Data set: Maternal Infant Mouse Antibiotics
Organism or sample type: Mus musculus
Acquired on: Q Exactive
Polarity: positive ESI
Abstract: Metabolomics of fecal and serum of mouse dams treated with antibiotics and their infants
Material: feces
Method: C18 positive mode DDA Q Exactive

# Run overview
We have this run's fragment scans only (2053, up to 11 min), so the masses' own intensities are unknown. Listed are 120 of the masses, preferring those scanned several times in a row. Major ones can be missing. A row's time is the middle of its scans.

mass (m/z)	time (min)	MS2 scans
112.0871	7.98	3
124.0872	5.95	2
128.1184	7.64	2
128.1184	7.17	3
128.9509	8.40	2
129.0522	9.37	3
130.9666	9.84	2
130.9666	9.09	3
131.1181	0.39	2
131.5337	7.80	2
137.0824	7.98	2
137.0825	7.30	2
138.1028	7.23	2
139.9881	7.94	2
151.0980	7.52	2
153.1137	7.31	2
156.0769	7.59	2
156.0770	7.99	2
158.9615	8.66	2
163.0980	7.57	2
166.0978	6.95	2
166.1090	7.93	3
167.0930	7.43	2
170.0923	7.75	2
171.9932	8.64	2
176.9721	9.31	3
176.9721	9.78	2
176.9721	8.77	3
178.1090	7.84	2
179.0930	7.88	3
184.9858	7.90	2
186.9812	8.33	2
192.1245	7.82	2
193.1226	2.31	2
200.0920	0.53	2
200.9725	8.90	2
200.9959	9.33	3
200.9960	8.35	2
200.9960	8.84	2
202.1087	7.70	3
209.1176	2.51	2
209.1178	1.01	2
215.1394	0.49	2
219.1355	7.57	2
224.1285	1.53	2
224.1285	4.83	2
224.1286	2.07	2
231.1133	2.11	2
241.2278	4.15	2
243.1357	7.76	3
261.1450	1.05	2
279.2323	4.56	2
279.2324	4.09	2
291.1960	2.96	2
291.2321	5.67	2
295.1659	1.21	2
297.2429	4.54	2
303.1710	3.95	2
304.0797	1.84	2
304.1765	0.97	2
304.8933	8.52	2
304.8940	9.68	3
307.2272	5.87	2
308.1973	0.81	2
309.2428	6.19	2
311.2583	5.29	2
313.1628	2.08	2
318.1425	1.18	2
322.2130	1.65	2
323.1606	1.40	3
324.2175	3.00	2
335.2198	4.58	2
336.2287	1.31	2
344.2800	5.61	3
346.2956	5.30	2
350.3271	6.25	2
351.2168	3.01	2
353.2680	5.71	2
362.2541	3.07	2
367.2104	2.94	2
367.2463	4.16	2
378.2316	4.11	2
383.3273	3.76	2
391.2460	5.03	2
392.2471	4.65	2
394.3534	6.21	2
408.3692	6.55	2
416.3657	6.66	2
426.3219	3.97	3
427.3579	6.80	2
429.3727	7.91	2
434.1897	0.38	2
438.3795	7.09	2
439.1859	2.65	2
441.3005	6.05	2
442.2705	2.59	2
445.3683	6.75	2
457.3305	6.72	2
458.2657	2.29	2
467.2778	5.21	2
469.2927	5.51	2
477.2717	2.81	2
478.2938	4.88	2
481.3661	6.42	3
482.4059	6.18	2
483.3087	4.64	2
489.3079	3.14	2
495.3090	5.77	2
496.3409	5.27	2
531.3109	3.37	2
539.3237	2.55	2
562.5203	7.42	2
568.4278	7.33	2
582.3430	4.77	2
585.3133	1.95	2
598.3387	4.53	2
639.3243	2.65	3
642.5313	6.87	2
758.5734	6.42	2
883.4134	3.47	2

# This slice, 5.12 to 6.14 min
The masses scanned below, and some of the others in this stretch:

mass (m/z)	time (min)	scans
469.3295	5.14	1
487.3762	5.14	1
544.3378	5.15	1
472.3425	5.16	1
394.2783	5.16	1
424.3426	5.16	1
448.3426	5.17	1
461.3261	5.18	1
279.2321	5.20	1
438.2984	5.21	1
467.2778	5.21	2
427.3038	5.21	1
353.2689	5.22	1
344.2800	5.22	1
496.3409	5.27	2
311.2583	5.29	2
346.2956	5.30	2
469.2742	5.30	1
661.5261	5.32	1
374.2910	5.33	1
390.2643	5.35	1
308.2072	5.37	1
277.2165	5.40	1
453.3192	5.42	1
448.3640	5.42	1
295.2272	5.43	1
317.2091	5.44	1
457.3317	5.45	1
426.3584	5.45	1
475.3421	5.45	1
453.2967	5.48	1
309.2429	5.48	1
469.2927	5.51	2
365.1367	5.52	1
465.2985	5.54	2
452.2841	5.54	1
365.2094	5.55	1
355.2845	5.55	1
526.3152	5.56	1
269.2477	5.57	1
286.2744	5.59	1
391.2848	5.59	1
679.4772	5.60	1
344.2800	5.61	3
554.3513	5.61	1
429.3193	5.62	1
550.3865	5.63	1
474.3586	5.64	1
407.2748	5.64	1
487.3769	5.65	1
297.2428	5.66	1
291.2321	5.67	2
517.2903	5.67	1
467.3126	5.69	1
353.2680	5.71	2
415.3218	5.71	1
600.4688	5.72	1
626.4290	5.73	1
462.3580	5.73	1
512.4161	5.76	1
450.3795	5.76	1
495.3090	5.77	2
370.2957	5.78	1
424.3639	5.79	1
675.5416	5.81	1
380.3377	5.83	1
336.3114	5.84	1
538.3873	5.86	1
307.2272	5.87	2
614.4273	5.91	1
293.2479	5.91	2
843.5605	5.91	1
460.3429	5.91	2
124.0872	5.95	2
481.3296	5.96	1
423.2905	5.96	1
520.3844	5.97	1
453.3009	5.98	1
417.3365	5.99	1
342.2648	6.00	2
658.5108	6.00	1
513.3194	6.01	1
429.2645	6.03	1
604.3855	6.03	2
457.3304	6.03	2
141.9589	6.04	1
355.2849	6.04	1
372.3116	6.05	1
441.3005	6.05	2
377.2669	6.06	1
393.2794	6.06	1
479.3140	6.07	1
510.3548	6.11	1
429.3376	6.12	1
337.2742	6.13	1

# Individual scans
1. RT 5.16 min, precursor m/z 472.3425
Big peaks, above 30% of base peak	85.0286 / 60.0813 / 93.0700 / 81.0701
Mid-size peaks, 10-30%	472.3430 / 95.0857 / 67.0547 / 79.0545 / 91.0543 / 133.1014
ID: The ion is C29H46NO4+. (p = 1.00). Class: Fatty Acyls.
Peak assignments: 472.3430: C29H46NO4+ (precursor); 133.1014: C10H13+; 95.0857: C7H11+; 93.0700: C7H9+; 91.0543: C7H7+; 85.0286: C4H5O2+; 81.0701: C6H9+; 79.0545: C6H7+; 67.0547: C5H7+; 60.0813: C3H10N+

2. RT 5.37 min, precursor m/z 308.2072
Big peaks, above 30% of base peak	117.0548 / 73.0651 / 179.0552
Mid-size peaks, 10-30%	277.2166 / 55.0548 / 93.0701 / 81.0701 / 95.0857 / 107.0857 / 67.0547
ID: Best ion formula, uncertain: C14H30NO6+. (p = 0.82).
Peak assignments: 179.0552: C6H11O6+; 117.0548: C5H9O3+; 107.0857: C8H11+; 95.0857: C7H11+; 93.0701: C7H9+; 81.0701: C6H9+; 73.0651: C4H9O+; 67.0547: C5H7+; 55.0548: C4H7+

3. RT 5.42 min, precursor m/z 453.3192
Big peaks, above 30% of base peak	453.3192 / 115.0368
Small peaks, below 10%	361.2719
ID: Likely formula C24H46O6 ([M+Na]+, ion C24H46NaO6+). (p = 0.96).
Peak assignments: 453.3192: C24H46NaO6+ (precursor); 361.2719: C21H38NaO3+ loss of C3H8O3; 115.0368: C3H8NaO3+

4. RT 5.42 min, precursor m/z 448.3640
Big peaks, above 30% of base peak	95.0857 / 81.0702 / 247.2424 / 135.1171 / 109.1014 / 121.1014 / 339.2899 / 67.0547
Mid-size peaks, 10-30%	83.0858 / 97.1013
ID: Comes out with scan 3, and together they fit one molecule, C24H46O6, as [M+Na]+ there and [M+NH4]+ here. [M+NH4]+ of C24H46O6; a weak lead is Diglyceryl monooleate, CCCCCCCCC=CCCCCCCCC(=O)OCC(O)COCC(O)CO or something close to it. (p = 0.51). Class: Glycerolipids.
Peak assignments: 339.2899: C21H39O3+; 135.1171: C10H15+; 121.1014: C9H13+; 109.1014: C8H13+; 97.1013: C7H13+; 95.0857: C7H11+; 83.0858: C6H11+; 81.0702: C6H9+; 67.0547: C5H7+
Possible structures for C24H46O6 [M+NH4]+ (probability): 0.28 Diglyceryl monooleate, CCCCCCCCC=CCCCCCCCC(=O)OCC(O)COCC(O)CO; 0.09 [2-(2,3-dihydroxypropoxy)-3-hydroxypropyl] octadec-9-enoate, CCCCCCCCC=CCCCCCCCC(=O)OCC(CO)OCC(O)CO; 0.06 CCCCCCCCC=CCCCCCCCC(=O)OC(CO)COCC(O)CO; 0.57 not listed

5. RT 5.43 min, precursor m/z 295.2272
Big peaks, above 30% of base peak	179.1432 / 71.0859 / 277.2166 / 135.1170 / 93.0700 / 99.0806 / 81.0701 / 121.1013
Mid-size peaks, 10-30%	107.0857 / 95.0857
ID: [M+H]+ of FA 18:3;O, C18H30O3; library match, given at the level the spectrum supports. The places of the oxygens and of any double bond are not determined. (fatty acid).
Peak assignments: 277.2166: C18H29O2+ loss of H2O; 179.1432: C12H19O+; 135.1170: C10H15+; 121.1013: C9H13+; 107.0857: C8H11+; 99.0806: C6H11O+; 95.0857: C7H11+; 93.0700: C7H9+; 81.0701: C6H9+; 71.0859: C5H11+

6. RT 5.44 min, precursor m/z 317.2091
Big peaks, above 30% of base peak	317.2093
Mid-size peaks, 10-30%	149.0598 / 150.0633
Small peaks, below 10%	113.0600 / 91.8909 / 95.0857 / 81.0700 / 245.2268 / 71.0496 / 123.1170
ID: Comes out with scan 5, and together they fit one molecule, C18H30O3, as [M+H]+ there and [M+Na]+ here. So this ion is probably C18H30NaO3+.
Peak assignments: 317.2093: C18H30NaO3+ (precursor); 149.0598: C9H9O2+; 123.1170: C9H15+; 113.0600: C6H9O2+; 95.0857: C7H11+; 81.0700: C6H9+; 71.0496: C4H7O+

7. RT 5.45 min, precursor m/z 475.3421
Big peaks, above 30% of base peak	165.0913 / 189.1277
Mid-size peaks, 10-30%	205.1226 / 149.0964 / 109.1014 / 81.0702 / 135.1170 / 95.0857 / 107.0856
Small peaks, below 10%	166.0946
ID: Best ion formula, uncertain: C29H47O5+. (p = 0.69).
Peak assignments: 205.1226: C13H17O2+; 189.1277: C13H17O+; 165.0913: C10H13O2+; 149.0964: C10H13O+; 135.1170: C10H15+; 109.1014: C8H13+; 107.0856: C8H11+; 95.0857: C7H11+; 81.0702: C6H9+

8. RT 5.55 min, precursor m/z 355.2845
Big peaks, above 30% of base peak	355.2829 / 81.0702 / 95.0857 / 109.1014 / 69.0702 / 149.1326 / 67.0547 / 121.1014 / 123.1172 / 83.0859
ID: Likely formula C21H38O4 ([M+H]+, ion C21H39O4+). (p = 0.93). Class: Fatty Acyls.
Peak assignments: 355.2829: C21H39O4+ (precursor); 149.1326: C11H17+; 123.1172: C9H15+; 121.1014: C9H13+; 109.1014: C8H13+; 95.0857: C7H11+; 83.0859: C6H11+; 81.0702: C6H9+; 69.0702: C5H9+; 67.0547: C5H7+

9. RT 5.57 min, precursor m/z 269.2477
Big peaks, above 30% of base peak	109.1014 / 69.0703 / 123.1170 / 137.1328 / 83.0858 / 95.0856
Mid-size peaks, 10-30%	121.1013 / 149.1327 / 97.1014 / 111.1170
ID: The ion is C17H33O2+. (p = 1.00).
Peak assignments: 137.1328: C10H17+; 123.1170: C9H15+; 121.1013: C9H13+; 111.1170: C8H15+; 109.1014: C8H13+; 97.1014: C7H13+; 95.0856: C7H11+; 83.0858: C6H11+; 69.0703: C5H9+

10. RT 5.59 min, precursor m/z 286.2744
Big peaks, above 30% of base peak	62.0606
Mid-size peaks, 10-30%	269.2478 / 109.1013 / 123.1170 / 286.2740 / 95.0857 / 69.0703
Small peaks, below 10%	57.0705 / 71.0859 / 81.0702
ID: [M+H]+ of NAE 15:0, C17H35NO2 (rule-based lipid annotation). The spectrum gives chain length, not branching or attachment site.
Peak assignments: 286.2740: C17H36NO2+ (precursor); 269.2478: C17H33O2+ loss of NH3; 123.1170: C9H15+; 109.1013: C8H13+; 95.0857: C7H11+; 81.0702: C6H9+; 71.0859: C5H11+; 69.0703: C5H9+; 62.0606: C2H8NO+; 57.0705: C4H9+

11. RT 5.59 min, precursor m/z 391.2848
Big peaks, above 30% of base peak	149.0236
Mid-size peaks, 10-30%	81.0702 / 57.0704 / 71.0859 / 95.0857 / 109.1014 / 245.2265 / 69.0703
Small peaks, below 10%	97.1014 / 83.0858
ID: The ion is C24H39O4+. (p = 1.00).
Peak assignments: 245.2265: C18H29+; 149.0236: C8H5O3+; 109.1014: C8H13+; 97.1014: C7H13+; 95.0857: C7H11+; 83.0858: C6H11+; 81.0702: C6H9+; 71.0859: C5H11+; 69.0703: C5H9+; 57.0704: C4H9+

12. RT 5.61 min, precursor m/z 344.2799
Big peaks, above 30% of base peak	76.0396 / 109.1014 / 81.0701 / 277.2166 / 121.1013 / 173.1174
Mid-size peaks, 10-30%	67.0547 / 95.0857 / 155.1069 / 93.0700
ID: The ion is C19H38NO4+. (p = 1.00).
Peak assignments: 277.2166: C18H29O2+; 173.1174: C9H17O3+; 155.1069: C9H15O2+; 121.1013: C9H13+; 109.1014: C8H13+; 95.0857: C7H11+; 93.0700: C7H9+; 81.0701: C6H9+; 76.0396: C2H6NO2+; 67.0547: C5H7+

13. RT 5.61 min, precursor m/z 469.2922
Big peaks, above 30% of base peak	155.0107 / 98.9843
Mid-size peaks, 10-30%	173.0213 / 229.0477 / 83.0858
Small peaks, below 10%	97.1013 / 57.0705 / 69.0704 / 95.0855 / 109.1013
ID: Lipid LPG O-16:1 (C22H45O8P, [M+H]+); chains and positions are not fixed. (p = 0.91).
Peak assignments: 229.0477: C6H14O7P+; 173.0213: C3H10O6P+; 155.0107: C3H8O5P+; 109.1013: C8H13+; 98.9843: H4O4P+; 97.1013: C7H13+; 95.0855: C7H11+; 83.0858: C6H11+; 69.0704: C5H9+; 57.0705: C4H9+

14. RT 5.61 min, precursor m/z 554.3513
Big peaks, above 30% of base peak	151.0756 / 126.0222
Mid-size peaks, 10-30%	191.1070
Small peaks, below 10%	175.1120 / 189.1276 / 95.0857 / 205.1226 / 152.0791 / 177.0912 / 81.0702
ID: Likely formula C30H51NO6S ([M+H]+, ion C30H52NO6S+). (p = 0.95). Class: Prenol lipids.
Peak assignments: 205.1226: C13H17O2+; 191.1070: C12H15O2+; 189.1276: C13H17O+; 177.0912: C11H13O2+; 175.1120: C12H15O+; 151.0756: C9H11O2+; 126.0222: C2H8NO3S+; 95.0857: C7H11+; 81.0702: C6H9+
Possible structures for C30H51NO6S [M+H]+ (probability): 0.20 Cc1c(O)cc2c(c1C)OC(C)(CCCC(C)CCCC(C)CCCC(C)C(=O)NCCS(=O)(=O)O)CC2 (in silico); 0.80 not listed

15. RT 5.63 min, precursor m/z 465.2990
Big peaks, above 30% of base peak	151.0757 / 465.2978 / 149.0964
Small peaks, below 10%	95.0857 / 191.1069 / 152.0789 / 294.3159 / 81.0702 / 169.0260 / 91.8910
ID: Likely formula C28H42O4 ([M+Na]+, ion C28H42NaO4+). (p = 0.91).
Peak assignments: 465.2978: C28H42NaO4+ (precursor); 191.1069: C12H15O2+; 169.0260: C9H6NaO2+; 151.0757: C9H11O2+; 149.0964: C10H13O+; 95.0857: C7H11+; 81.0702: C6H9+

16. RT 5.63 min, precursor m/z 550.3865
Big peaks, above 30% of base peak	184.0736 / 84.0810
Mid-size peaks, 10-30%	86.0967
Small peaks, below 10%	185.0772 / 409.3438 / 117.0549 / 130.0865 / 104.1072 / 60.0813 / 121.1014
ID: Fragments are those of a lysophosphatidylcholine. Mass fits LPC 20:1, C28H56NO7P, as [M+H]+. The chain is known only by its carbons and double bonds.
Peak assignments: 409.3438: C22H50O4P+; 184.0736: C5H15NO4P+; 130.0865: C6H12NO2+; 117.0549: C5H9O3+; 104.1072: C5H14NO+; 86.0967: C5H12N+; 84.0810: C5H10N+

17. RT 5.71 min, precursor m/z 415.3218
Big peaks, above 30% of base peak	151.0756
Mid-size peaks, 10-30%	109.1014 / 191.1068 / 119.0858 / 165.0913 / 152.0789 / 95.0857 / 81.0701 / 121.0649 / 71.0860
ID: The ion is C27H43O3+. (p = 0.98).
Peak assignments: 191.1068: C12H15O2+; 165.0913: C10H13O2+; 151.0756: C9H11O2+; 121.0649: C8H9O+; 119.0858: C9H11+; 109.1014: C8H13+; 95.0857: C7H11+; 81.0701: C6H9+; 71.0860: C5H11+

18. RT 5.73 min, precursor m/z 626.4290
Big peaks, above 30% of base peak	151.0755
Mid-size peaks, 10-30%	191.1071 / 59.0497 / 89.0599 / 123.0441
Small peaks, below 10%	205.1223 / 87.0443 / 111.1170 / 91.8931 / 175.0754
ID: Likely formula C34H56O9 ([M+NH4]+, ion C34H60NO9+). (p = 0.87). Class: Prenol lipids. This scan alone may not settle the call.
Peak assignments: 205.1223: C13H17O2+; 191.1071: C12H15O2+; 175.0754: C11H11O2+; 151.0755: C9H11O2+; 123.0441: C7H7O2+; 111.1170: C8H15+; 87.0443: C4H7O2+; 59.0497: C3H7O+

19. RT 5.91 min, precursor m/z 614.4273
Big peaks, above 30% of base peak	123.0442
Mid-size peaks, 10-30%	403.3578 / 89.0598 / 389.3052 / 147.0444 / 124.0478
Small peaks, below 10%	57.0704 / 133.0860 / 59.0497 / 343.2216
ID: Best ion formula, uncertain: C33H60NO9+. (p = 0.70).
Peak assignments: 403.3578: C27H47O2+; 389.3052: C25H41O3+; 147.0444: C9H7O2+; 123.0442: C7H7O2+; 59.0497: C3H7O+; 57.0704: C4H9+

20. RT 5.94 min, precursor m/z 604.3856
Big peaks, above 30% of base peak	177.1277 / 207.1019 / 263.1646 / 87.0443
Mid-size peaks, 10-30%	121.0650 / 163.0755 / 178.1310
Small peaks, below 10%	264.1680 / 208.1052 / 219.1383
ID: [M+NH4]+ of C34H50O8, probably Cc1cc(CCC(=O)OCCOCCOCCOC(=O)CCc2cc(C)c(O)c(C(C)(C)C)c2)cc(C(C)(C)C)c1O. (p = 0.85). Class: Benzene and substituted derivatives.
Peak assignments: 263.1646: C16H23O3+ (piece *CCOC(=O)CCc1cc(C)c(O)c(C(C)(C)C)c1); 219.1383: C14H19O2+ (piece *C(=O)CCc1cc(C)c(O)c(C(C)(C)C)c1); 207.1019: C12H15O3+; 177.1277: C12H17O+ (piece *Cc1cc(C)c(O)c(C(C)(C)C)c1); 163.0755: C10H11O2+; 121.0650: C8H9O+; 87.0443: C4H7O2+
Possible structures for C34H50O8 [M+NH4]+ (probability): 0.85 Cc1cc(CCC(=O)OCCOCCOCCOC(=O)CCc2cc(C)c(O)c(C(C)(C)C)c2)cc(C(C)(C)C)c1O; 0.15 not listed

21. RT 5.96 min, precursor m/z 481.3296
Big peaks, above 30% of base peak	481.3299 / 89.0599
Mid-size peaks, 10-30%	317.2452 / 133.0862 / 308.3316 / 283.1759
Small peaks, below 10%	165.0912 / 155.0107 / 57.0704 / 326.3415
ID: Fragments with one fitting formula: 165.0912 C10H13O2+, 133.0862 C6H13O3+, 89.0599 C4H9O2+, 57.0704 C4H9+.

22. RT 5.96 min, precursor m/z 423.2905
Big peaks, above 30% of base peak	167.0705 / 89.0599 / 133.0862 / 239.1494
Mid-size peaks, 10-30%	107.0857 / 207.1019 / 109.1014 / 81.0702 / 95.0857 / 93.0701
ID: Best ion formula, uncertain: C28H39O3+. (p = 0.59).
Peak assignments: 207.1019: C12H15O3+; 167.0705: C9H11O3+; 109.1014: C8H13+; 107.0857: C8H11+; 95.0857: C7H11+; 93.0701: C7H9+; 81.0702: C6H9+

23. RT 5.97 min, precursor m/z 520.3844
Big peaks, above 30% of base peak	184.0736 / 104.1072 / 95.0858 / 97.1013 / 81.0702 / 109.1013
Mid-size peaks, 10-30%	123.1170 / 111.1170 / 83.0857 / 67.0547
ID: Fragments with one fitting formula: 123.1170 C9H15+, 111.1170 C8H15+, 109.1013 C8H13+, 104.1072 C5H14NO+, 97.1013 C7H13+, 95.0858 C7H11+, 83.0857 C6H11+, 81.0702 C6H9+, 67.0547 C5H7+.

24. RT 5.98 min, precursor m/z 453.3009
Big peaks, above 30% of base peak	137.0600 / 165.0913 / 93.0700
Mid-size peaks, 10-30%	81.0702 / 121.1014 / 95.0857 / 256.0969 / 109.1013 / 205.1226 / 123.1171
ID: Best ion formula, uncertain: C29H41O4+. (p = 0.52).
Peak assignments: 205.1226: C13H17O2+; 165.0913: C10H13O2+; 137.0600: C8H9O2+; 123.1171: C9H15+; 121.1014: C9H13+; 109.1013: C8H13+; 95.0857: C7H11+; 93.0700: C7H9+; 81.0702: C6H9+
Possible structures for C29H40O4 [M+H]+ (probability): 0.48 dihydrocelastrol, Cc1c(O)c(O)cc2c1CC=C1C2(C)CCC2(C)C3CC(C)(C(=O)O)CCC3(C)CCC12C; 0.52 not listed

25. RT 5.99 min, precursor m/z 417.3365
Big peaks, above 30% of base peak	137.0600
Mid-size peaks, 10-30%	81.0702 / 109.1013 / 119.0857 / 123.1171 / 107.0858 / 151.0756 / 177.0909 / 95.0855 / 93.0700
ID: The ion is C27H45O3+. This scan alone may not settle the call. (p = 0.97).
Peak assignments: 177.0909: C11H13O2+; 151.0756: C9H11O2+; 137.0600: C8H9O2+; 123.1171: C9H15+; 119.0857: C9H11+; 109.1013: C8H13+; 107.0858: C8H11+; 95.0855: C7H11+; 93.0700: C7H9+; 81.0702: C6H9+

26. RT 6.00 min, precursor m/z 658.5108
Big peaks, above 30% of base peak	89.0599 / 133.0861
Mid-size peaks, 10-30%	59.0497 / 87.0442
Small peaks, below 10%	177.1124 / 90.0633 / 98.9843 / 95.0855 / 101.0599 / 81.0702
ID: Likely formula C33H68O11 ([M+NH4]+, ion C33H72NO11+). (p = 0.74). Class: Organooxygen compounds.
Peak assignments: 177.1124: C8H17O4+; 133.0861: C6H13O3+; 101.0599: C5H9O2+; 95.0855: C7H11+; 89.0599: C4H9O2+; 87.0442: C4H7O2+; 81.0702: C6H9+; 59.0497: C3H7O+
Possible structures for C33H68O11 [M+NH4]+ (probability): 0.22 C13-Alcohol-10-ethoxylate, CCCCCCCCCCCCCOCCOCCOCCOCCOCCOCCOCCOCCOCCOCCO; 0.20 CCCCCCCCCCCC(C)OCCOCCOCCOCCOCCOCCOCCOCCOCCOCCO; 0.05 CC(C)CCCCCCCCCCOCCOCCOCCOCCOCCOCCOCCOCCOCCOCCO; 0.53 not listed

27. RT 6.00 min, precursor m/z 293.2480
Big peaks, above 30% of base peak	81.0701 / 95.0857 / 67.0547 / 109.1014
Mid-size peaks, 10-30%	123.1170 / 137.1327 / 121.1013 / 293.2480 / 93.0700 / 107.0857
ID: A weak lead: FA 18:3 methyl ester, C19H32O2, [M+H]+. (p = 0.84).
Peak assignments: 293.2480: C19H33O2+ (precursor); 137.1327: C10H17+; 123.1170: C9H15+; 121.1013: C9H13+; 109.1014: C8H13+; 107.0857: C8H11+; 95.0857: C7H11+; 93.0700: C7H9+; 81.0701: C6H9+; 67.0547: C5H7+

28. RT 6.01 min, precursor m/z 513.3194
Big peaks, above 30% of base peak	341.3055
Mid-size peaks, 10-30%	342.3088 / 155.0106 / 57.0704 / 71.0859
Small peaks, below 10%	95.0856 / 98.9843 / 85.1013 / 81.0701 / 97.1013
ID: Likely the lipid LPG 18:0 (C24H49O9P, [M+H]+). (p = 0.71).
Peak assignments: 341.3055: C21H41O3+; 155.0106: C3H8O5P+; 98.9843: H4O4P+; 97.1013: C7H13+; 95.0856: C7H11+; 85.1013: C6H13+; 81.0701: C6H9+; 71.0859: C5H11+; 57.0704: C4H9+

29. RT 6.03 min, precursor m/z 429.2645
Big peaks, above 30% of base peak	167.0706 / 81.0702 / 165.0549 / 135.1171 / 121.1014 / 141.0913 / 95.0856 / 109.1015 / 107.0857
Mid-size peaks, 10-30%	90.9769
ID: Formula candidates: C26H37O5+ 0.88. Assuming C26H37O5+: peaks explained: 167.0706 C9H11O3+, 165.0549 C9H9O3+, 141.0913 C8H13O2+, 135.1171 C10H15+, 121.1014 C9H13+, 109.1015 C8H13+, 107.0857 C8H11+, 95.0856 C7H11+, 81.0702 C6H9+.

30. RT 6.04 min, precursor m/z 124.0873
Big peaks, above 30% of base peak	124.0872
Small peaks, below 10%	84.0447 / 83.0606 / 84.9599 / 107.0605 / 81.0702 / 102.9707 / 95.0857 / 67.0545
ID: Best ion formula, uncertain: C6H10N3+.

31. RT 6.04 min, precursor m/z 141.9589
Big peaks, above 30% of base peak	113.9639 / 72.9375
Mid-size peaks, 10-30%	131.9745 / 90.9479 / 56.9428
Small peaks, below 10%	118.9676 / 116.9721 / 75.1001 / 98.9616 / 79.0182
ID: Reads as inorganic or metal-containing ion. (p = 0.80)

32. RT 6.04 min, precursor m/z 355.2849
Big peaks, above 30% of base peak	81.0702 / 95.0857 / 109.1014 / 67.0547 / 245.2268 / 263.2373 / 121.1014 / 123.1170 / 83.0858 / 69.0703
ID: Likely formula C21H38O4 ([M+H]+, ion C21H39O4+). (p = 0.97).
Peak assignments: 263.2373: C18H31O+ loss of C3H8O3; 245.2268: C18H29+; 123.1170: C9H15+; 121.1014: C9H13+; 109.1014: C8H13+; 95.0857: C7H11+; 83.0858: C6H11+; 81.0702: C6H9+; 69.0703: C5H9+; 67.0547: C5H7+

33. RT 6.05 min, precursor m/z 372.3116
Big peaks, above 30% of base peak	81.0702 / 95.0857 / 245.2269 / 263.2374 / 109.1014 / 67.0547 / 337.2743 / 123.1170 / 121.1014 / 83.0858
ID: Comes out with scan 32, and together they fit one molecule, C21H38O4, as [M+H]+ there and [M+NH4]+ here. Lipid MG 18:2 (C21H38O4, [M+NH4]+), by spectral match. The chain is known only by its carbons and double bonds. Class: monoacylglycerol.
Peak assignments: 337.2743: C21H37O3+ loss of H2O + NH3; 263.2374: C18H31O+; 245.2269: C18H29+; 123.1170: C9H15+; 121.1014: C9H13+; 109.1014: C8H13+; 95.0857: C7H11+; 83.0858: C6H11+; 81.0702: C6H9+

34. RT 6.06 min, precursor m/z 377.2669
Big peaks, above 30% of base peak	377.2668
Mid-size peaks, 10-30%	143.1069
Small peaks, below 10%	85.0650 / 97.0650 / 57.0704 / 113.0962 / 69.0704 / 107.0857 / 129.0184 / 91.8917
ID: Comes out with scan 33, and the two masses fit one molecule, C21H38O4, as [M+NH4]+ there and [M+Na]+ here. From this scan alone: Fragments with one fitting formula: 143.1069 C8H15O2+, 129.0184 C5H5O4+, 113.0962 C7H13O+, 107.0857 C8H11+, 97.0650 C6H9O+, 85.0650 C5H9O+, 69.0704 C5H9+, 57.0704 C4H9+.

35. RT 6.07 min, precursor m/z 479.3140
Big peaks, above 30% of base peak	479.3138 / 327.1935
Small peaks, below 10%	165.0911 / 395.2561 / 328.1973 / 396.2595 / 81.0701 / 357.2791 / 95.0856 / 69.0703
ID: Likely formula C29H44O4 ([M+Na]+, ion C29H44NaO4+). This scan alone may not settle the call. (p = 0.82).
Peak assignments: 479.3138: C29H44NaO4+ (precursor); 395.2561: C24H36NaO3+ loss of C5H8O; 357.2791: C24H37O2+; 327.1935: C19H28NaO3+; 165.0911: C10H13O2+; 95.0856: C7H11+; 81.0701: C6H9+; 69.0703: C5H9+

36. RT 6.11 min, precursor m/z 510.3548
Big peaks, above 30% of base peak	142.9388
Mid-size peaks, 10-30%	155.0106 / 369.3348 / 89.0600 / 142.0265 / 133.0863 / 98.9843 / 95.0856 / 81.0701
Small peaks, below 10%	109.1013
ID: The ion is C25H53NO7P+. (p = 0.94). Class: Glycerophospholipids. This scan alone may not settle the call.
Peak assignments: 155.0106: C3H8O5P+; 142.0265: C2H9NO4P+; 109.1013: C8H13+; 98.9843: H4O4P+; 95.0856: C7H11+; 81.0701: C6H9+

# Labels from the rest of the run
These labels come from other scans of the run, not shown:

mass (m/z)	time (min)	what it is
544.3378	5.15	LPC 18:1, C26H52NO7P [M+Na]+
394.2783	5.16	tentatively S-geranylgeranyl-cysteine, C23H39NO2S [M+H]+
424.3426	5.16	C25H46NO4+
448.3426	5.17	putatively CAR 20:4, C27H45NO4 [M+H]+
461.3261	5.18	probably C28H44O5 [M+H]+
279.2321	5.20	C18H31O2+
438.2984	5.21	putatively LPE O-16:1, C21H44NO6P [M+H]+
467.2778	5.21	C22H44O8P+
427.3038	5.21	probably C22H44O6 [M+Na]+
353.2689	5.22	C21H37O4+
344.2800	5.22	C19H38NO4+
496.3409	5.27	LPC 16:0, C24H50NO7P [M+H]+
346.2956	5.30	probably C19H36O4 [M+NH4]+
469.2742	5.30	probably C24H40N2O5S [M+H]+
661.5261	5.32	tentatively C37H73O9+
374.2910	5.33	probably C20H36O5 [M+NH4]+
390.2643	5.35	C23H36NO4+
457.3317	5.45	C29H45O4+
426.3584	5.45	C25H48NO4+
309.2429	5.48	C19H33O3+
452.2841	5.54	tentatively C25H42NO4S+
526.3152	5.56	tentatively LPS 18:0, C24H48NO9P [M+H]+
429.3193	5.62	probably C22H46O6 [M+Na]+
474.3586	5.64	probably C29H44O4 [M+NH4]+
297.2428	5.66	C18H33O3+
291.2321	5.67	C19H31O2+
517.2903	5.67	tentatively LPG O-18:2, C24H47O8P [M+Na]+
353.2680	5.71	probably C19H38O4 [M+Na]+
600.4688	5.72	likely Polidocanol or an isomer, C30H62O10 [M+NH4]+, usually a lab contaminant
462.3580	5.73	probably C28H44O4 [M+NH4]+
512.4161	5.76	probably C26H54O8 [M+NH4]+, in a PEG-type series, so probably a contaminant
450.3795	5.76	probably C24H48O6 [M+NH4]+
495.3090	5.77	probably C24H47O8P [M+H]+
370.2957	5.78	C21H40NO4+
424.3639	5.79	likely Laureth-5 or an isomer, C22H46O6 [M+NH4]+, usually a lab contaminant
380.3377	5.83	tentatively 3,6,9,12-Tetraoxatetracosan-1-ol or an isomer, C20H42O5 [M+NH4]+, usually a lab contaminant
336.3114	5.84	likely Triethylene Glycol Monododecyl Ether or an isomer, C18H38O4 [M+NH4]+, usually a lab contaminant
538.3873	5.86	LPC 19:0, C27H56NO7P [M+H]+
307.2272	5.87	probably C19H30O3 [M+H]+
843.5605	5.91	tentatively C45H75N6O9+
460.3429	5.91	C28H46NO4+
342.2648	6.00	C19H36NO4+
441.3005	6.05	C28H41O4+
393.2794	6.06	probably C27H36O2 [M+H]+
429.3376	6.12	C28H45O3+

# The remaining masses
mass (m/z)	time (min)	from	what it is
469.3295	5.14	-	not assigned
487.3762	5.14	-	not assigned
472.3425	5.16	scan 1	C29H46NO4+
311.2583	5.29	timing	probably [M+H-H2O]+ of the molecule that gives 346.2956 (C19H36O4)
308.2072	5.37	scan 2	tentatively C14H30NO6+
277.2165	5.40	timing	probably [M+H-H2O]+ of the molecule that gives 295.2272 (putatively FA 18:3;O)
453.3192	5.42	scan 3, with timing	probably [M+Na]+ of the molecule that gives 448.3640 (tentatively Diglyceryl monooleate or an isomer)
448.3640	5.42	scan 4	tentatively Diglyceryl monooleate or an isomer, C24H46O6 [M+NH4]+
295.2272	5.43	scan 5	putatively FA 18:3;O, C18H30O3 [M+H]+
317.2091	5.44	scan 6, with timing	probably [M+Na]+ of the molecule that gives 295.2272 (putatively FA 18:3;O)
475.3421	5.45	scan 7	tentatively C29H47O5+
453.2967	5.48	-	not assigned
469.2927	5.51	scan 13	LPG O-16:1, C22H45O8P [M+H]+
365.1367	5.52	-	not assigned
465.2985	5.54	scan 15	probably C28H42O4 [M+Na]+
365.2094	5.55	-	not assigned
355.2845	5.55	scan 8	probably C21H38O4 [M+H]+
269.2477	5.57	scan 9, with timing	probably [M+H-NH3]+ of the molecule that gives 286.2744 (NAE 15:0)
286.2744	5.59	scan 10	NAE 15:0, C17H35NO2 [M+H]+
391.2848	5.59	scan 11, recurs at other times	C24H39O4+ (perhaps background, or a peak's tail)
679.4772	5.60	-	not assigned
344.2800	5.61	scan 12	C19H38NO4+
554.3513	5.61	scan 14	probably C30H51NO6S [M+H]+
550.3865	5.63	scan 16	LPC 20:1, C28H56NO7P [M+H]+
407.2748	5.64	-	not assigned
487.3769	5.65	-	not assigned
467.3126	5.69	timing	probably [M+Na]+ of the molecule that gives 462.3580 (C28H44O4)
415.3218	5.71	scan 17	C27H43O3+
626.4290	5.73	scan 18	probably C34H56O9 [M+NH4]+
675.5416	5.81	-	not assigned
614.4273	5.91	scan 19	tentatively C33H60NO9+
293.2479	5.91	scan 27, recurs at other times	tentatively FA 18:3 methyl ester, C19H32O2 [M+H]+ (perhaps background, or a peak's tail)
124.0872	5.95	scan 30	tentatively C6H10N3+
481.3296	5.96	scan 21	not assigned
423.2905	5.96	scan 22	tentatively C28H39O3+
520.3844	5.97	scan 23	not assigned
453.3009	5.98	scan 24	tentatively C29H41O4+
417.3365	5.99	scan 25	probably C27H45O3+
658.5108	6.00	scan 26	probably C33H68O11 [M+NH4]+
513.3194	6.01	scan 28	likely LPG 18:0, C24H49O9P [M+H]+
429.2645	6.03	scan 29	not assigned
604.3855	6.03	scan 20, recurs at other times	likely Cc1cc(CCC(=O)OCCOCCOCCOC(=O)CCc2cc(C)c(O)c(C(C)(C)C)c2)cc(C(C)(C)C)c1O, C34H50O8 [M+NH4]+, usually a lab contaminant (perhaps background, or a peak's tail)
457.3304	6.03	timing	probably [M+H]+ of the molecule that gives 479.3140 (C29H44O4)
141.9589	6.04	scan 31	probably an inorganic or metal-containing ion
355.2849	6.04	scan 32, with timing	probably [M+H]+ of the molecule that gives 372.3116 (putatively MG 18:2)
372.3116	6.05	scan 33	putatively MG 18:2, C21H38O4 [M+NH4]+
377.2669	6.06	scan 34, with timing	probably [M+Na]+ of the molecule that gives 372.3116 (putatively MG 18:2)
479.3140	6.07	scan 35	probably C29H44O4 [M+Na]+
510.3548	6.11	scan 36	probably C25H53NO7P+
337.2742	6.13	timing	probably [M+H-H2O]+ of the molecule that gives 372.3116 (putatively MG 18:2)

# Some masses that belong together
- At 5.30 min, 2 masses probably come from one molecule, C19H36O4: 346.2956 [M+NH4]+ and 311.2583 [M+H-H2O]+.
- At 5.42 min, 2 masses probably come from one molecule, tentatively Diglyceryl monooleate or an isomer (C24H46O6): 448.3640 [M+NH4]+ and 453.3192 [M+Na]+.
- At 5.43 min, 3 masses probably come from one molecule, putatively FA 18:3;O (C18H30O3): 295.2272 [M+H]+, 317.2091 [M+Na]+ and 277.2165 [M+H-H2O]+.
- At 5.59 min, 2 masses probably come from one molecule, NAE 15:0 (C17H35NO2): 286.2744 [M+H]+ and 269.2477 [M+H-NH3]+.
- At 5.73 min, 2 masses probably come from one molecule, C28H44O4: 462.3580 [M+NH4]+ and 467.3126 [M+Na]+.
- At 6.05 min, 4 masses probably come from one molecule, putatively MG 18:2 (C21H38O4): 372.3116 [M+NH4]+, 355.2849 [M+H]+, 377.2669 [M+Na]+ and 337.2742 [M+H-H2O]+.
- At 6.07 min, 2 masses probably come from one molecule, C29H44O4: 479.3140 [M+Na]+ and 457.3304 [M+H]+.